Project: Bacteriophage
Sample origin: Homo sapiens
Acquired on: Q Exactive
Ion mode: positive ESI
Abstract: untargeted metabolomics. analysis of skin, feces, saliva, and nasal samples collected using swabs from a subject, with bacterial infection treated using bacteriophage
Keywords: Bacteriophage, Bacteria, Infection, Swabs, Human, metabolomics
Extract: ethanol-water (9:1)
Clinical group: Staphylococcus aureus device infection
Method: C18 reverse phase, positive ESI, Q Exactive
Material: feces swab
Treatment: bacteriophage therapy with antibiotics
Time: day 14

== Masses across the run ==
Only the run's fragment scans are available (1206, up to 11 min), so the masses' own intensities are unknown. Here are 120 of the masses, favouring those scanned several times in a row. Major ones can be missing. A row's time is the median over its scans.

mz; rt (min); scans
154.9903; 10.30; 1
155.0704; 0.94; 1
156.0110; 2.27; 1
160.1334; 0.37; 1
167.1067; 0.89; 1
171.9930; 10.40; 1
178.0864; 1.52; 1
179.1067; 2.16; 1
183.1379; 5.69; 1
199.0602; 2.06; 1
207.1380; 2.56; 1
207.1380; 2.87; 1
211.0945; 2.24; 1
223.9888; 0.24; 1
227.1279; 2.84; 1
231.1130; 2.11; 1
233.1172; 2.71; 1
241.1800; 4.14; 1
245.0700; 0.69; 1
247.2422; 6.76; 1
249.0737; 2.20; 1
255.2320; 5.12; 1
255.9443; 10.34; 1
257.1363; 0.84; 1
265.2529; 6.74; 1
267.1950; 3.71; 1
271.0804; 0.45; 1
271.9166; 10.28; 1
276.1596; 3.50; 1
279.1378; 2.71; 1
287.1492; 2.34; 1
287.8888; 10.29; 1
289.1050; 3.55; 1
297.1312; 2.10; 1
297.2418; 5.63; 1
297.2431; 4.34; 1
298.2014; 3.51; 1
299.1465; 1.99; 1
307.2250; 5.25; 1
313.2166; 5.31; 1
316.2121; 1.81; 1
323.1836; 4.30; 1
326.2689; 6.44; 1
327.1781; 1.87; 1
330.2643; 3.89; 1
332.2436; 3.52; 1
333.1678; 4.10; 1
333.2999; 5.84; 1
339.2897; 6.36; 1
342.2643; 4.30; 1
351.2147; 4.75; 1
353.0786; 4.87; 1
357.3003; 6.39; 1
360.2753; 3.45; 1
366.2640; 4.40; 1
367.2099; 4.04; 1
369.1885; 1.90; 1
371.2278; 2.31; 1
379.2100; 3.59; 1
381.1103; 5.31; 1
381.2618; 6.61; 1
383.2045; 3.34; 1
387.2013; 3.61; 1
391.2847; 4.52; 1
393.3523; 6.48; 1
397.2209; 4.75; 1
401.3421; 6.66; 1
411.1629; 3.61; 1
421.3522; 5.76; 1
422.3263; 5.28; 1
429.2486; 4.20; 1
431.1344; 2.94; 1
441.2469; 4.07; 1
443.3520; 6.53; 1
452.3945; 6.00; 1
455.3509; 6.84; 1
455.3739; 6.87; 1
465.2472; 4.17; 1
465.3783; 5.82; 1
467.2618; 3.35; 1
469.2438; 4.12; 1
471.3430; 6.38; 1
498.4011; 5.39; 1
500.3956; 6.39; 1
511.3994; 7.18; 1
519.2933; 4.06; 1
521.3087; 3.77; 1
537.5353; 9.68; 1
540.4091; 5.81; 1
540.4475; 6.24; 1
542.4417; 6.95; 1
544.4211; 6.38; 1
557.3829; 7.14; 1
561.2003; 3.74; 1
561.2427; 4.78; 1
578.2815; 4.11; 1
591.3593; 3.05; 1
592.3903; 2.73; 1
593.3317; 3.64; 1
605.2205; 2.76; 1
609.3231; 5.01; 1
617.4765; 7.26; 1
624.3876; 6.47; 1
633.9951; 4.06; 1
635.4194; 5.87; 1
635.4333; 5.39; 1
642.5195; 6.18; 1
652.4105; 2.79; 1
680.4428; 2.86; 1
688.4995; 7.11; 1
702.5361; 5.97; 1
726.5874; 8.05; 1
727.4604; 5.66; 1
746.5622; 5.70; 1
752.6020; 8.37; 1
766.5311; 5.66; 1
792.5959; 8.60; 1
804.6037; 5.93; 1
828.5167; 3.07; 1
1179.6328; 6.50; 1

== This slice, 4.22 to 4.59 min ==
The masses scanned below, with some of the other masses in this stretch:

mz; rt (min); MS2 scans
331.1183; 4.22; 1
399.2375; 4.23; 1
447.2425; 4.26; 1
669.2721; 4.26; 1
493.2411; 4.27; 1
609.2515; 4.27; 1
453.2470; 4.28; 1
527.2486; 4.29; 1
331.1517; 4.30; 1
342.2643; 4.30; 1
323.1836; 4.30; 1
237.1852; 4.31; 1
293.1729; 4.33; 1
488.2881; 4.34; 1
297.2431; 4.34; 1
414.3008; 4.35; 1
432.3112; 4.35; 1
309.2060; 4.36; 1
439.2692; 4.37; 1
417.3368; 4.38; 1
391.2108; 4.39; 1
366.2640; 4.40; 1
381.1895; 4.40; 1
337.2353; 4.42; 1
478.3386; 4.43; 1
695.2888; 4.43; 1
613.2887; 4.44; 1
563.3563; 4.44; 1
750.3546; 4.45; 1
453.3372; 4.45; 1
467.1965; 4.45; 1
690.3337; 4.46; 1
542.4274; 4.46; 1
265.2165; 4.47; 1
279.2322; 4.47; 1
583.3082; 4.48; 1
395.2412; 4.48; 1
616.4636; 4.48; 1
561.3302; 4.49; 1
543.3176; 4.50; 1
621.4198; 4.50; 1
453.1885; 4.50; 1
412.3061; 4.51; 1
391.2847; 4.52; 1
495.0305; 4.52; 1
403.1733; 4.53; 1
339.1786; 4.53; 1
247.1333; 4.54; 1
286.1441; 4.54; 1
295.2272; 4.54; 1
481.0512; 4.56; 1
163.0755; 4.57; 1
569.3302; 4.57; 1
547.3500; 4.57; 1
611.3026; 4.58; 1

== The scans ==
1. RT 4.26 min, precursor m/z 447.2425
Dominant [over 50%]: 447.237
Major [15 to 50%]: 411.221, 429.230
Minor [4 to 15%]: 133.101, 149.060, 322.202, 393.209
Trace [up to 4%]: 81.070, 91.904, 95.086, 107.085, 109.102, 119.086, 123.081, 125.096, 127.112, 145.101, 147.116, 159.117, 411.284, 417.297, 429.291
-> Neutral losses: 2 H2O to 411.221. Fragments with one fitting formula: 159.117 C12H15+, 145.101 C11H13+, 133.101 C10H13+, 127.112 C8H15O+, 125.096 C8H13O+, 123.081 C8H11O+, 119.086 C9H11+, 109.102 C8H13+, 107.085 C8H11+, 95.086 C7H11+, 81.070 C6H9+. Formula: undetermined. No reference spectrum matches.

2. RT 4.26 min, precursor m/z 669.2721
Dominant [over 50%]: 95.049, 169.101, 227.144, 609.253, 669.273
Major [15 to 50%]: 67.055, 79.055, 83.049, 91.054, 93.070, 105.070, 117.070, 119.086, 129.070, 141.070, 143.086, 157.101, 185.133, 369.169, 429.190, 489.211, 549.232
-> Likely formula C30H46O15 ([M+Na]+, ion C30H46NaO15+). This ion alone may not settle the call. (p = 0.84).
Peak formulas, by exact mass:
m/z 669.273 C30H46NaO15+ precursor
m/z 609.253 C28H42NaO13+ (C2H4O2 lost)
m/z 489.211 C24H34NaO9+ (C6H12O6 lost)
m/z 429.190 C22H30NaO7+
m/z 369.169 C20H26NaO5+
m/z 227.144 C16H19O+
m/z 185.133 C14H17+
m/z 169.101 C13H13+
m/z 157.101 C12H13+
m/z 143.086 C11H11+
m/z 141.070 C11H9+
m/z 129.070 C10H9+
m/z 119.086 C9H11+
m/z 117.070 C9H9+
m/z 105.070 C8H9+
m/z 95.049 C6H7O+
m/z 93.070 C7H9+
m/z 91.054 C7H7+
m/z 83.049 C5H7O+
m/z 79.055 C6H7+
m/z 67.055 C5H7+

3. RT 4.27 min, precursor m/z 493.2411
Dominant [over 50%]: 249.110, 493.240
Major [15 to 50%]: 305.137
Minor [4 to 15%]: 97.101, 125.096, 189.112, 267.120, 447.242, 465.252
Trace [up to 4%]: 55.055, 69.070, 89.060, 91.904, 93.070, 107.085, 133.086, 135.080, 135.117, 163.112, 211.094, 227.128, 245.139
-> Best ion formula, uncertain: C24H38NaO9+. (p = 0.72).
Peak formulas, by exact mass:
m/z 493.240 C24H38NaO9+ precursor
m/z 305.137 C15H22NaO5+ (C9H16O4 lost)
m/z 267.120 C12H20NaO5+
m/z 249.110 C12H18NaO4+
m/z 245.139 C12H21O5+
m/z 189.112 C9H17O4+
m/z 125.096 C8H13O+
m/z 97.101 C7H13+
m/z 89.060 C4H9O2+

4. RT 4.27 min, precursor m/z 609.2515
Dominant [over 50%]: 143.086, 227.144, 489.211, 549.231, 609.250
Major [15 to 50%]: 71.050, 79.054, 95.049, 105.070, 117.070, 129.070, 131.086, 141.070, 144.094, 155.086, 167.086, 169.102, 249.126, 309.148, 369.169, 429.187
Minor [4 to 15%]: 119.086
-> Likely formula C28H42O13 ([M+Na]+, ion C28H42NaO13+). (p = 0.85).
Peak formulas, by exact mass:
m/z 609.250 C28H42NaO13+ precursor
m/z 549.231 C26H38NaO11+ (C2H4O2 lost)
m/z 489.211 C24H34NaO9+ (C4H8O4 lost)
m/z 429.187 C22H30NaO7+ (C6H12O6 lost)
m/z 369.169 C20H26NaO5+
m/z 309.148 C20H21O3+
m/z 249.126 C16H18NaO+
m/z 227.144 C16H19O+
m/z 169.102 C13H13+
m/z 167.086 C13H11+
m/z 155.086 C12H11+
m/z 144.094 C11H12+•
m/z 143.086 C11H11+
m/z 141.070 C11H9+
m/z 131.086 C10H11+
m/z 129.070 C10H9+
m/z 119.086 C9H11+
m/z 117.070 C9H9+
m/z 105.070 C8H9+
m/z 95.049 C6H7O+
m/z 79.054 C6H7+
m/z 71.050 C4H7O+

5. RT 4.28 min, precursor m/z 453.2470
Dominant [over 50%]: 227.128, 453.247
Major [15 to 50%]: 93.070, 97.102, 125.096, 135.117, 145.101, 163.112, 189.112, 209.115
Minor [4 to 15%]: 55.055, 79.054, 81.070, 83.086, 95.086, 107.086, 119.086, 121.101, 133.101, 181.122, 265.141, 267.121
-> Possibly a dimer of the ion at 227.128. Fragments with one fitting formula: 163.112 C11H15O+, 145.101 C11H13+, 135.117 C10H15+, 125.096 C8H13O+, 121.101 C9H13+, 119.086 C9H11+, 107.086 C8H11+, 97.102 C7H13+, 95.086 C7H11+, 93.070 C7H9+, 83.086 C6H11+, 81.070 C6H9+, 79.054 C6H7+, 55.055 C4H7+. Tentative formulas, best first: C22H38NaO8+ 0.11. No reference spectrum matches.

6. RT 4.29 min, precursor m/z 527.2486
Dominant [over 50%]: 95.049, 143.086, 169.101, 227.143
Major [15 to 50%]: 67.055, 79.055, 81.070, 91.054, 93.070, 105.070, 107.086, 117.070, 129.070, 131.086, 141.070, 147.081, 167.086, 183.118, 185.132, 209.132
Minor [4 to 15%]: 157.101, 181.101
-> Likely formula C26H38O11 ([M+H]+, ion C26H39O11+). (p = 0.89).
Peak formulas, by exact mass:
m/z 227.143 C16H19O+
m/z 209.132 C16H17+
m/z 185.132 C14H17+
m/z 183.118 C14H15+
m/z 181.101 C14H13+
m/z 169.101 C13H13+
m/z 167.086 C13H11+
m/z 157.101 C12H13+
m/z 147.081 C10H11O+
m/z 143.086 C11H11+
m/z 141.070 C11H9+
m/z 131.086 C10H11+
m/z 129.070 C10H9+
m/z 117.070 C9H9+
m/z 107.086 C8H11+
m/z 105.070 C8H9+
m/z 95.049 C6H7O+
m/z 93.070 C7H9+
m/z 91.054 C7H7+
m/z 81.070 C6H9+
m/z 79.055 C6H7+
m/z 67.055 C5H7+

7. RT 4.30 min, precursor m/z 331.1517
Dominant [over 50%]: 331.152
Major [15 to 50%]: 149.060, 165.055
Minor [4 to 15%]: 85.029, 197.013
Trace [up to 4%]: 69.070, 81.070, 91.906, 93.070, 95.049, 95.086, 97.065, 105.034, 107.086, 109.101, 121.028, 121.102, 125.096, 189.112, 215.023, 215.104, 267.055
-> Likely formula C17H24O5 ([M+Na]+, ion C17H24NaO5+). A better scan would help confirm this. (p = 0.75).
Peak formulas, by exact mass:
m/z 331.152 C17H24NaO5+ precursor
m/z 215.104 C12H16NaO2+ (C5H8O3 lost)
m/z 189.112 C9H17O4+ (C8H7NaO lost)
m/z 165.055 C9H9O3+ (C8H15NaO2 lost)
m/z 149.060 C9H9O2+ (C8H15NaO3 lost)
m/z 125.096 C8H13O+
m/z 121.102 C9H13+
m/z 121.028 C7H5O2+
m/z 109.101 C8H13+
m/z 107.086 C8H11+
m/z 105.034 C7H5O+
m/z 97.065 C6H9O+
m/z 95.086 C7H11+
m/z 95.049 C6H7O+
m/z 93.070 C7H9+
m/z 85.029 C4H5O2+
m/z 81.070 C6H9+
m/z 69.070 C5H9+

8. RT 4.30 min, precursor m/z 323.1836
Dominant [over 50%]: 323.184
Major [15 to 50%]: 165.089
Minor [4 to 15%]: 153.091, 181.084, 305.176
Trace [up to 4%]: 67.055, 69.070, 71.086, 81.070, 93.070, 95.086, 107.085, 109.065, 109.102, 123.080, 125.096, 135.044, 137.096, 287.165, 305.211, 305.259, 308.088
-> Fragments with one fitting formula: 137.096 C9H13O+, 125.096 C8H13O+, 123.080 C8H11O+, 109.102 C8H13+, 109.065 C7H9O+, 107.085 C8H11+, 95.086 C7H11+, 93.070 C7H9+, 81.070 C6H9+, 71.086 C5H11+, 69.070 C5H9+, 67.055 C5H7+. Tentative formulas, best first: C16H28NaO5+ 0.24. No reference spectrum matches.

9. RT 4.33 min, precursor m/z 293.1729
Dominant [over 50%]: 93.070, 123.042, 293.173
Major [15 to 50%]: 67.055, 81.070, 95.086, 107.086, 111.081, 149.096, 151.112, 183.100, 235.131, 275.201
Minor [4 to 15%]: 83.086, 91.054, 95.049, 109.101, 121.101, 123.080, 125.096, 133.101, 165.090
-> Best ion formula, uncertain: C15H26NaO4+. The call may need more than this one scan. (p = 0.60).
Peak formulas, by exact mass:
m/z 293.173 C15H26NaO4+ precursor
m/z 235.131 C12H20NaO3+ (C3H6O lost)
m/z 183.100 C8H16NaO3+ (C7H10O lost)
m/z 165.090 C8H14NaO2+ (C7H12O2 lost)
m/z 151.112 C10H15O+ (C5H11NaO3 lost)
m/z 149.096 C10H13O+
m/z 133.101 C10H13+
m/z 125.096 C8H13O+ (C7H13NaO3 lost)
m/z 123.080 C8H11O+ (C7H15NaO3 lost)
m/z 123.042 C5H8NaO2+ (C10H18O2 lost)
m/z 121.101 C9H13+ (C6H13NaO4 lost)
m/z 111.081 C7H11O+ (C8H15NaO3 lost)
m/z 109.101 C8H13+ (C7H13NaO4 lost)
m/z 107.086 C8H11+ (C7H15NaO4 lost)
m/z 95.086 C7H11+ (C8H15NaO4 lost)
m/z 95.049 C6H7O+ (C9H19NaO3 lost)
m/z 93.070 C7H9+
m/z 91.054 C7H7+
m/z 83.086 C6H11+
m/z 81.070 C6H9+
m/z 67.055 C5H7+

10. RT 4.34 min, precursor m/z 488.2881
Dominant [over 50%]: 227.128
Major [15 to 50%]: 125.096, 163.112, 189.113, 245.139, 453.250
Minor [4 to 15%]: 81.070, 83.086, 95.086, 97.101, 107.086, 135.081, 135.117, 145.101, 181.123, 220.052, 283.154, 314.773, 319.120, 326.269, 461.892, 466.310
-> Fragments with one fitting formula: 163.112 C11H15O+, 145.101 C11H13+, 135.117 C10H15+, 135.081 C9H11O+, 125.096 C8H13O+, 107.086 C8H11+, 97.101 C7H13+, 95.086 C7H11+, 83.086 C6H11+, 81.070 C6H9+. Formula: undetermined. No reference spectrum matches.

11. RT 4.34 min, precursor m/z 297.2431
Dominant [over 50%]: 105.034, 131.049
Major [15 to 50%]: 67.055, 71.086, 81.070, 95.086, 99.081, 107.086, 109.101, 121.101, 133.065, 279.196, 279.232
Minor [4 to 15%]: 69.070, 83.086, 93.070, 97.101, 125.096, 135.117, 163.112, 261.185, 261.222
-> The ion is C18H33O3+. (p = 1.00).
Peak formulas, by exact mass:
m/z 279.232 C18H31O2+ (H2O lost)
m/z 261.222 C18H29O+ (2 H2O lost)
m/z 163.112 C11H15O+
m/z 135.117 C10H15+ (C8H18O3 lost)
m/z 133.065 C9H9O+
m/z 125.096 C8H13O+ (C10H20O2 lost)
m/z 121.101 C9H13+ (C9H20O3 lost)
m/z 109.101 C8H13+ (C10H20O3 lost)
m/z 107.086 C8H11+ (C10H22O3 lost)
m/z 105.034 C7H5O+
m/z 99.081 C6H11O+ (C12H22O2 lost)
m/z 97.101 C7H13+
m/z 95.086 C7H11+
m/z 93.070 C7H9+
m/z 83.086 C6H11+
m/z 81.070 C6H9+
m/z 71.086 C5H11+
m/z 69.070 C5H9+
m/z 67.055 C5H7+

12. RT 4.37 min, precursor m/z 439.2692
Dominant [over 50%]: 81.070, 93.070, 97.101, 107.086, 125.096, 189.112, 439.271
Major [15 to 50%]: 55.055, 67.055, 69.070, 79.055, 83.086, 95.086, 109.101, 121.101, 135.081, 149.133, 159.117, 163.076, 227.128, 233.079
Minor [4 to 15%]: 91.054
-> Best ion formula, uncertain: C24H39O7+. (p = 0.74).
Peak formulas, by exact mass:
m/z 439.271 C24H39O7+ precursor
m/z 227.128 C12H19O4+
m/z 189.112 C9H17O4+
m/z 163.076 C10H11O2+
m/z 159.117 C12H15+
m/z 149.133 C11H17+
m/z 135.081 C9H11O+
m/z 125.096 C8H13O+
m/z 121.101 C9H13+
m/z 109.101 C8H13+
m/z 107.086 C8H11+
m/z 97.101 C7H13+
m/z 95.086 C7H11+
m/z 93.070 C7H9+
m/z 91.054 C7H7+
m/z 83.086 C6H11+
m/z 81.070 C6H9+
m/z 79.055 C6H7+
m/z 69.070 C5H9+
m/z 67.055 C5H7+
m/z 55.055 C4H7+

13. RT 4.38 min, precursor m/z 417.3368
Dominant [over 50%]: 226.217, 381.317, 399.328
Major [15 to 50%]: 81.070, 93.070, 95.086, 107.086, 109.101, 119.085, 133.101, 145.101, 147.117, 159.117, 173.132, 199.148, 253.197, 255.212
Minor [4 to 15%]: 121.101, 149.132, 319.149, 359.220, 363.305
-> The ion is C27H45O3+. (p = 1.00). Likely class: Steroids and steroid derivatives.
Peak formulas, by exact mass:
m/z 381.317 C27H41O+ (2 H2O lost)
m/z 363.305 C27H39+ (3 H2O lost)
m/z 255.212 C19H27+ (C8H18O3 lost)
m/z 199.148 C15H19+
m/z 173.132 C13H17+
m/z 159.117 C12H15+
m/z 149.132 C11H17+
m/z 147.117 C11H15+
m/z 145.101 C11H13+
m/z 133.101 C10H13+
m/z 121.101 C9H13+
m/z 119.085 C9H11+
m/z 109.101 C8H13+
m/z 107.086 C8H11+
m/z 95.086 C7H11+
m/z 93.070 C7H9+
m/z 81.070 C6H9+

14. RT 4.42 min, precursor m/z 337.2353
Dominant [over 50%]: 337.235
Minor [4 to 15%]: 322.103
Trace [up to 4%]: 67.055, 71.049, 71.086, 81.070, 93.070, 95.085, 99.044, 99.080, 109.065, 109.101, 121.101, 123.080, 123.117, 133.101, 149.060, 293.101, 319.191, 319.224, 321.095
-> Best ion formula, uncertain: C18H34NaO4+. A better scan would help confirm this.

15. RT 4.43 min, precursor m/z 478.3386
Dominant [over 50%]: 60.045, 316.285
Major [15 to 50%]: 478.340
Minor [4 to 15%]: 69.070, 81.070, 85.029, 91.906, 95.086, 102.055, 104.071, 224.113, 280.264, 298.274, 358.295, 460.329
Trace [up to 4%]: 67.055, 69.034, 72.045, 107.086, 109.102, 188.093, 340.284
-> A weak lead: HexCer 18:0;O2, C24H47NO8, [M+H]+. (p = 0.60).
Peak formulas, by exact mass:
m/z 478.340 C24H48NO8+ precursor
m/z 460.329 C24H46NO7+ (H2O lost)
m/z 358.295 C20H40NO4+ (C4H8O4 lost)
m/z 316.285 C18H38NO3+ (C6H10O5 lost)
m/z 298.274 C18H36NO2+ (C6H12O6 lost)
m/z 280.264 C18H34NO+ (C6H14O7 lost)
m/z 224.113 C8H18NO6+
m/z 104.071 C4H10NO2+
m/z 102.055 C4H8NO2+
m/z 95.086 C7H11+
m/z 85.029 C4H5O2+
m/z 81.070 C6H9+
m/z 69.070 C5H9+
m/z 60.045 C2H6NO+

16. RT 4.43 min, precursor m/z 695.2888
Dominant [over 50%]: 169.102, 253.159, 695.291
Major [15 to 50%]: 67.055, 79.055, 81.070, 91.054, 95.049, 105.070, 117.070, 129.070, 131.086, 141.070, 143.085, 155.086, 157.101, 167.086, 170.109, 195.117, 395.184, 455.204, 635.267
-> Likely formula C32H48O15 ([M+Na]+, ion C32H48NaO15+). This ion alone may not settle the call. (p = 0.76).
Peak formulas, by exact mass:
m/z 695.291 C32H48NaO15+ precursor
m/z 635.267 C30H44NaO13+ (C2H4O2 lost)
m/z 455.204 C24H32NaO7+
m/z 395.184 C22H28NaO5+
m/z 253.159 C18H21O+
m/z 195.117 C15H15+
m/z 170.109 C13H14+•
m/z 169.102 C13H13+
m/z 167.086 C13H11+
m/z 157.101 C12H13+
m/z 155.086 C12H11+
m/z 143.085 C11H11+
m/z 141.070 C11H9+
m/z 131.086 C10H11+
m/z 129.070 C10H9+
m/z 117.070 C9H9+
m/z 105.070 C8H9+
m/z 95.049 C6H7O+
m/z 91.054 C7H7+
m/z 81.070 C6H9+
m/z 79.055 C6H7+
m/z 67.055 C5H7+

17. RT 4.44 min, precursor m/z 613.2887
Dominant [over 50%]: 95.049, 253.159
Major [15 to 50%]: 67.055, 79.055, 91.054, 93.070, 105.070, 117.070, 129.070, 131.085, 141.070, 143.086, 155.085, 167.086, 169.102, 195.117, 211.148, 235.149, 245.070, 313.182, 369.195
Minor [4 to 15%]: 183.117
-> Fragments with one fitting formula: 169.102 C13H13+, 167.086 C13H11+, 155.085 C12H11+, 143.086 C11H11+, 141.070 C11H9+, 131.085 C10H11+, 129.070 C10H9+, 117.070 C9H9+, 105.070 C8H9+, 95.049 C6H7O+, 93.070 C7H9+, 91.054 C7H7+, 79.055 C6H7+, 67.055 C5H7+. Often a marker: 91.054 (benzyl or tropylium); isomers are possible. Formula: undetermined. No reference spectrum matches.

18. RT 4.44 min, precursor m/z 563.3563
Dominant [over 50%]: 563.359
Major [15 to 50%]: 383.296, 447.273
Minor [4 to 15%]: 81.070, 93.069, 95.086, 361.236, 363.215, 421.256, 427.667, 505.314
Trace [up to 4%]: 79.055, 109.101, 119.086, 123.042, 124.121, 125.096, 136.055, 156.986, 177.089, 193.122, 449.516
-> Likely formula C30H52O8 ([M+Na]+, ion C30H52NaO8+). A better scan would help confirm this. (p = 0.77).
Peak formulas, by exact mass:
m/z 563.359 C30H52NaO8+ precursor
m/z 505.314 C27H46NaO7+ (C3H6O lost)
m/z 447.273 C24H40NaO6+ (C6H12O2 lost)
m/z 421.256 C22H38NaO6+ (C8H14O2 lost)
m/z 363.215 C19H32NaO5+
m/z 361.236 C20H34NaO4+
m/z 193.122 C12H17O2+
m/z 177.089 C9H14NaO2+
m/z 125.096 C8H13O+
m/z 123.042 C5H8NaO2+
m/z 119.086 C9H11+
m/z 109.101 C8H13+
m/z 95.086 C7H11+
m/z 93.069 C7H9+
m/z 81.070 C6H9+
m/z 79.055 C6H7+
Ranked candidates for C30H52O8 [M+Na]+:
CC(C)(O)C=CCC(C)(O)C1CCC(C)(C2CCC(C3(C)CCC(C(C)(O)CC=CC(C)(C)OO)O3)O2)O1: 0.17
other: 0.83

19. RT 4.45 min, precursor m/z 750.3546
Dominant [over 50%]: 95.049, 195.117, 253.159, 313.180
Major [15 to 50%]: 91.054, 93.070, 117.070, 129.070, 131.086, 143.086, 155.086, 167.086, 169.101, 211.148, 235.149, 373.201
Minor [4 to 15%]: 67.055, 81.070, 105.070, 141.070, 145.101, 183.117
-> Likely formula C34H52O17 ([M+NH4]+, ion C34H56NO17+). (p = 0.75).
Peak formulas, by exact mass:
m/z 373.201 C22H29O5+
m/z 313.180 C20H25O3+
m/z 253.159 C18H21O+
m/z 235.149 C18H19+
m/z 211.148 C16H19+
m/z 195.117 C15H15+
m/z 183.117 C14H15+
m/z 169.101 C13H13+
m/z 167.086 C13H11+
m/z 155.086 C12H11+
m/z 145.101 C11H13+
m/z 143.086 C11H11+
m/z 141.070 C11H9+
m/z 131.086 C10H11+
m/z 129.070 C10H9+
m/z 117.070 C9H9+
m/z 105.070 C8H9+
m/z 95.049 C6H7O+
m/z 93.070 C7H9+
m/z 91.054 C7H7+
m/z 81.070 C6H9+
m/z 67.055 C5H7+

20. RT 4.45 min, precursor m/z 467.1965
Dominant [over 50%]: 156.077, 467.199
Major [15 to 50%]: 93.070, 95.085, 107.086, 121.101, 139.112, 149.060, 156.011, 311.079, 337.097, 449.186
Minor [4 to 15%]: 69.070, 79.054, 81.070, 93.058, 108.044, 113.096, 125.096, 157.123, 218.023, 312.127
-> Best ion formula, uncertain: C21H31N4O6S+. (p = 0.59).
Peak formulas, by exact mass:
m/z 467.199 C21H31N4O6S+ precursor
m/z 449.186 C21H29N4O5S+ (H2O lost)
m/z 337.097 C14H17N4O4S+ (C7H14O2 lost)
m/z 312.127 C15H22NO4S+ (C6H9N3O2 lost)
m/z 157.123 C9H17O2+
m/z 156.077 C6H10N3O2+
m/z 156.011 C6H6NO2S+
m/z 149.060 C9H9O2+
m/z 139.112 C9H15O+
m/z 125.096 C8H13O+
m/z 121.101 C9H13+
m/z 113.096 C7H13O+
m/z 108.044 C6H6NO+
m/z 107.086 C8H11+
m/z 95.085 C7H11+
m/z 93.070 C7H9+
m/z 93.058 C6H7N+•
m/z 81.070 C6H9+
m/z 79.054 C6H7+
m/z 69.070 C5H9+

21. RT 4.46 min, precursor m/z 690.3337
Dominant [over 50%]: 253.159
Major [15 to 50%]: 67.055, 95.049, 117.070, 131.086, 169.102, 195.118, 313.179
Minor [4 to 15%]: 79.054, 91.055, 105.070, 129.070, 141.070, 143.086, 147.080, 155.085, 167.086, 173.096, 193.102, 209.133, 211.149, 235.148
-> Elutes with scan 16, and the two masses fit one molecule, C32H48O15, as [M+Na]+ there and [M+NH4]+ here. So this ion is probably C32H52NO15+.
Peak formulas, by exact mass:
m/z 313.179 C20H25O3+
m/z 253.159 C18H21O+
m/z 235.148 C18H19+
m/z 211.149 C16H19+
m/z 209.133 C16H17+
m/z 195.118 C15H15+
m/z 193.102 C15H13+
m/z 173.096 C12H13O+
m/z 169.102 C13H13+
m/z 167.086 C13H11+
m/z 155.085 C12H11+
m/z 147.080 C10H11O+
m/z 143.086 C11H11+
m/z 141.070 C11H9+
m/z 131.086 C10H11+
m/z 129.070 C10H9+
m/z 117.070 C9H9+
m/z 105.070 C8H9+
m/z 95.049 C6H7O+
m/z 91.055 C7H7+
m/z 79.054 C6H7+
m/z 67.055 C5H7+

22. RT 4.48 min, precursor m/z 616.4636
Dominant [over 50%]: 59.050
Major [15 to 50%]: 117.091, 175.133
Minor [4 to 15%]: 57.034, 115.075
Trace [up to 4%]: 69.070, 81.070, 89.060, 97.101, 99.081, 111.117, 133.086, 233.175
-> Likely PPG (10), CC(O)COC(C)COC(C)COC(C)COC(C)COC(C)COC(C)COC(C)COC(C)COC(C)CO (C30H62O11, [M+NH4]+). (p = 0.81). Likely class: Organooxygen compounds.
Peak formulas, by exact mass:
m/z 175.133 C9H19O3+
m/z 117.091 C6H13O2+
m/z 115.075 C6H11O2+
m/z 59.050 C3H7O+
m/z 57.034 C3H5O+
Ranked candidates for C30H62O11 [M+NH4]+:
PPG (10), CC(O)COC(C)COC(C)COC(C)COC(C)COC(C)COC(C)COC(C)COC(C)COC(C)CO: 0.81
CC(O)COC(C)COC(C)COC(C)COC(C)COCC(C)OCC(C)OCC(C)OCC(C)OCC(C)O: 0.06
other: 0.13

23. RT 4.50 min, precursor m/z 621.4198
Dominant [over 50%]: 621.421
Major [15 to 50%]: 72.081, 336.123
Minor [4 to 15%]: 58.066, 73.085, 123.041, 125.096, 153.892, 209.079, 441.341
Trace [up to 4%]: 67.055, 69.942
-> Elutes with scan 22, and the two masses fit one molecule, C30H62O11, as [M+NH4]+ there and [M+Na]+ here. The ion is then C30H62NaO11+.

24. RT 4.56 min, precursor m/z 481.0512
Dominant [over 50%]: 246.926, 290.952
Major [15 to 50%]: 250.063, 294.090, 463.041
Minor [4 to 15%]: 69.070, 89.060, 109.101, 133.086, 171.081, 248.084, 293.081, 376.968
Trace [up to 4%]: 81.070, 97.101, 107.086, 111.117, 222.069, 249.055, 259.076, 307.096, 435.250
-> Neutral losses: H2O to 463.041. Fragments with one fitting formula: 69.070 C5H9+. Tentative formulas, best first: C19H19ClNaO11+ 0.11. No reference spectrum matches.

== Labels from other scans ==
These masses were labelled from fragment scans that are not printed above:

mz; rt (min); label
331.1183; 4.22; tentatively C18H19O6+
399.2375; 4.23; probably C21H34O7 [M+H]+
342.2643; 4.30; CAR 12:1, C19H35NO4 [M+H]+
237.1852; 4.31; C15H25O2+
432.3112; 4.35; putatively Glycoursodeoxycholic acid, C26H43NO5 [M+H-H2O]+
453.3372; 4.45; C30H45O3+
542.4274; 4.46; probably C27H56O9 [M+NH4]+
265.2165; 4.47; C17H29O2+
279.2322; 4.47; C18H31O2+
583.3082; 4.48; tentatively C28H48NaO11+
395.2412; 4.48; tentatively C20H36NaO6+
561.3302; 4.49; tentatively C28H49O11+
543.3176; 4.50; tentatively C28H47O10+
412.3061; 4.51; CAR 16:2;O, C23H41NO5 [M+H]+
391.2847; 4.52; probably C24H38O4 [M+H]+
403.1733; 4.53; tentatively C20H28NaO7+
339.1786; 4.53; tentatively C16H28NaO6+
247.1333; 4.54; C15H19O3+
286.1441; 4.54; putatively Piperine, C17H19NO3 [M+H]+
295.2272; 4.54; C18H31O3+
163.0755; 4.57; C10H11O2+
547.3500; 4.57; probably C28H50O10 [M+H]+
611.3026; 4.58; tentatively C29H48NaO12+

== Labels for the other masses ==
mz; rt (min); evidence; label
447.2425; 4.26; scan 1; unassigned
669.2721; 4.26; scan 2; probably C30H46O15 [M+Na]+
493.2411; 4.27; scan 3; tentatively C24H38NaO9+
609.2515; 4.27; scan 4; probably C28H42O13 [M+Na]+
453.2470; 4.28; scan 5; unassigned
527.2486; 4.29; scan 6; probably C26H38O11 [M+H]+
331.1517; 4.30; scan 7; probably C17H24O5 [M+Na]+
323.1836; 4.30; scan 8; unassigned
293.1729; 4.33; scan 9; tentatively C15H26NaO4+
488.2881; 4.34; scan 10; unassigned
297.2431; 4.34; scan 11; C18H33O3+
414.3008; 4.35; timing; probably [M+H-2H2O]+ of the molecule that gives 432.3112 (putatively Glycoursodeoxycholic acid)
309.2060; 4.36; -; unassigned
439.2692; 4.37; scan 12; tentatively C24H39O7+
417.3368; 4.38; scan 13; C27H45O3+
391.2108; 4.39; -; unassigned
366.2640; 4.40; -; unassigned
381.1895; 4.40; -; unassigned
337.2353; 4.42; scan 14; tentatively C18H34NaO4+
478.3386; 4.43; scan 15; tentatively HexCer 18:0;O2, C24H47NO8 [M+H]+
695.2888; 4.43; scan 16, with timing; probably [M+Na]+ of the molecule that gives 690.3337 (C32H48O15)
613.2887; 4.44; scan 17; unassigned
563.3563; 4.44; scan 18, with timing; probably C30H52O8 [M+Na]+, though it may just be [M+K]+ of the molecule that gives 542.4274 (C27H56O9)
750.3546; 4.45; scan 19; probably C34H52O17 [M+NH4]+
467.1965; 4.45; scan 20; tentatively C21H31N4O6S+
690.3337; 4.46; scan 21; probably C32H48O15 [M+NH4]+
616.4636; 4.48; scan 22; likely PPG (10), C30H62O11 [M+NH4]+, usually a lab contaminant
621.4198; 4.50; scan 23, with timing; probably [M+Na]+ of the molecule that gives 616.4636 (likely PPG (10)), usually a lab contaminant
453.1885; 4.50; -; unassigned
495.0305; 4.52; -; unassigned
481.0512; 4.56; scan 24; unassigned
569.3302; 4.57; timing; probably [M+Na]+ of the molecule that gives 547.3500 (C28H50O10)

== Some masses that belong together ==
- At 4.35 min, 2 masses probably come from one molecule, putatively Glycoursodeoxycholic acid (C26H43NO5): 432.3112 [M+H-H2O]+ and 414.3008 [M+H-2H2O]+.
- At 4.46 min, 2 masses probably come from one molecule, C32H48O15: 690.3337 [M+NH4]+ and 695.2888 [M+Na]+.
- At 4.48 min, 2 masses probably come from one molecule, likely PPG (10) (C30H62O11), usually a lab contaminant: 616.4636 [M+NH4]+ and 621.4198 [M+Na]+.
- At 4.57 min, 2 masses probably come from one molecule, C28H50O10: 547.3500 [M+H]+ and 569.3302 [M+Na]+.